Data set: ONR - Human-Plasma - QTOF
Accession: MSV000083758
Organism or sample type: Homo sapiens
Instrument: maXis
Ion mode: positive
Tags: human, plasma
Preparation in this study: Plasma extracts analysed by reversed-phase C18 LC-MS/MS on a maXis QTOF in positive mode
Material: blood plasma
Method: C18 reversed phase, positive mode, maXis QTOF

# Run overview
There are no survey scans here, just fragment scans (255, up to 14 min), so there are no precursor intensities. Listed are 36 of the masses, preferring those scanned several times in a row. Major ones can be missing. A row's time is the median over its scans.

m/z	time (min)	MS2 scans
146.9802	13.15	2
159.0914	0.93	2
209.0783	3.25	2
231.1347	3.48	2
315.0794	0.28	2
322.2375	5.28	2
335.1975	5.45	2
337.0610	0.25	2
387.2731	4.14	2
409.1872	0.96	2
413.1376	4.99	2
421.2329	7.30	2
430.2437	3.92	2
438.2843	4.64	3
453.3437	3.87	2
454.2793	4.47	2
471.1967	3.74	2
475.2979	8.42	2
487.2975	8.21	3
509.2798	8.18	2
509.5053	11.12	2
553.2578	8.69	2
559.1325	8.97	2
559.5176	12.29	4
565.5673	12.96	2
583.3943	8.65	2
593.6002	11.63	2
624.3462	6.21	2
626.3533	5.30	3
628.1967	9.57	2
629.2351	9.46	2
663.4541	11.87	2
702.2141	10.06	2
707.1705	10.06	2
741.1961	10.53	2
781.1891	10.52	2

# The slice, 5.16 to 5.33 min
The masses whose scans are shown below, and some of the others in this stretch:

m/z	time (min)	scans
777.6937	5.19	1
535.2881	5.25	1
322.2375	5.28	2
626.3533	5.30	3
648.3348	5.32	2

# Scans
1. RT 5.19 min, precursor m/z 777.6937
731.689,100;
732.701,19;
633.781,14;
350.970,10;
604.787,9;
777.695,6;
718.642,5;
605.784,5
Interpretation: The ion is C47H94NaO6+. A better scan would help confirm this.
Assigned peaks: 731.689 C46H92NaO4+ | 777.695 C47H94NaO6+ (precursor)

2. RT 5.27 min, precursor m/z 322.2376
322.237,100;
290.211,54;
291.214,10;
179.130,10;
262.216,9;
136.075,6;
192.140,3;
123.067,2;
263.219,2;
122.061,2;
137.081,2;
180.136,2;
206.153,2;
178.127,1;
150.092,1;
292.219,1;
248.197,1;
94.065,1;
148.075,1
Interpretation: [M+H]+ of C19H31NO3; a weak lead is methyl 12-(5-hydroxy-6-methyl-2-pyridinyl)dodecanoate, COC(=O)CCCCCCCCCCCc1ccc(O)c(C)n1 or something close to it.
Candidates for C19H31NO3 [M+H]+, with the chance of each: methyl 12-(5-hydroxy-6-methyl-2-pyridinyl)dodecanoate, COC(=O)CCCCCCCCCCCc1ccc(O)c(C)n1: 0.27 | other: 0.73
Assigned peaks: 136.075 C8H10NO+ | 179.130 C11H17NO+• | 262.216 C17H28NO+ | 290.211 C18H28NO2+ | 322.237 C19H32NO3+ (precursor)

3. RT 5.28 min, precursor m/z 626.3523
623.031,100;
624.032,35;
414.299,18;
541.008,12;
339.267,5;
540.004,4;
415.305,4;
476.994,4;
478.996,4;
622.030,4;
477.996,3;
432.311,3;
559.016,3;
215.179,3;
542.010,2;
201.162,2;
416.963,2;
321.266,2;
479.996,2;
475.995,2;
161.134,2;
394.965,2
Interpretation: C32H52NO11+; most likely C32H51NO11 as [M+H]+. No structure assigned. Much of the strong signal is not assigned to this ion.

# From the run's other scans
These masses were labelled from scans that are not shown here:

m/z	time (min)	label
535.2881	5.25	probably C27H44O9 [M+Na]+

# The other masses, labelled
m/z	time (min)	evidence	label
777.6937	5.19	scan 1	probably C47H94NaO6+
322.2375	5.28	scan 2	tentatively methyl 12-(5-hydroxy-6-methyl-2-pyridinyl)dodecanoate or an isomer, C19H31NO3 [M+H]+
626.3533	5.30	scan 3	probably C32H51NO11 [M+H]+ (the spectrum may be mixed)
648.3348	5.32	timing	probably [M+Na]+ of the molecule that gives 626.3533 (C32H51NO11)

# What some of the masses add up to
- At 5.30 min, 2 masses probably come from one molecule, C32H51NO11: 626.3533 [M+H]+ and 648.3348 [M+Na]+.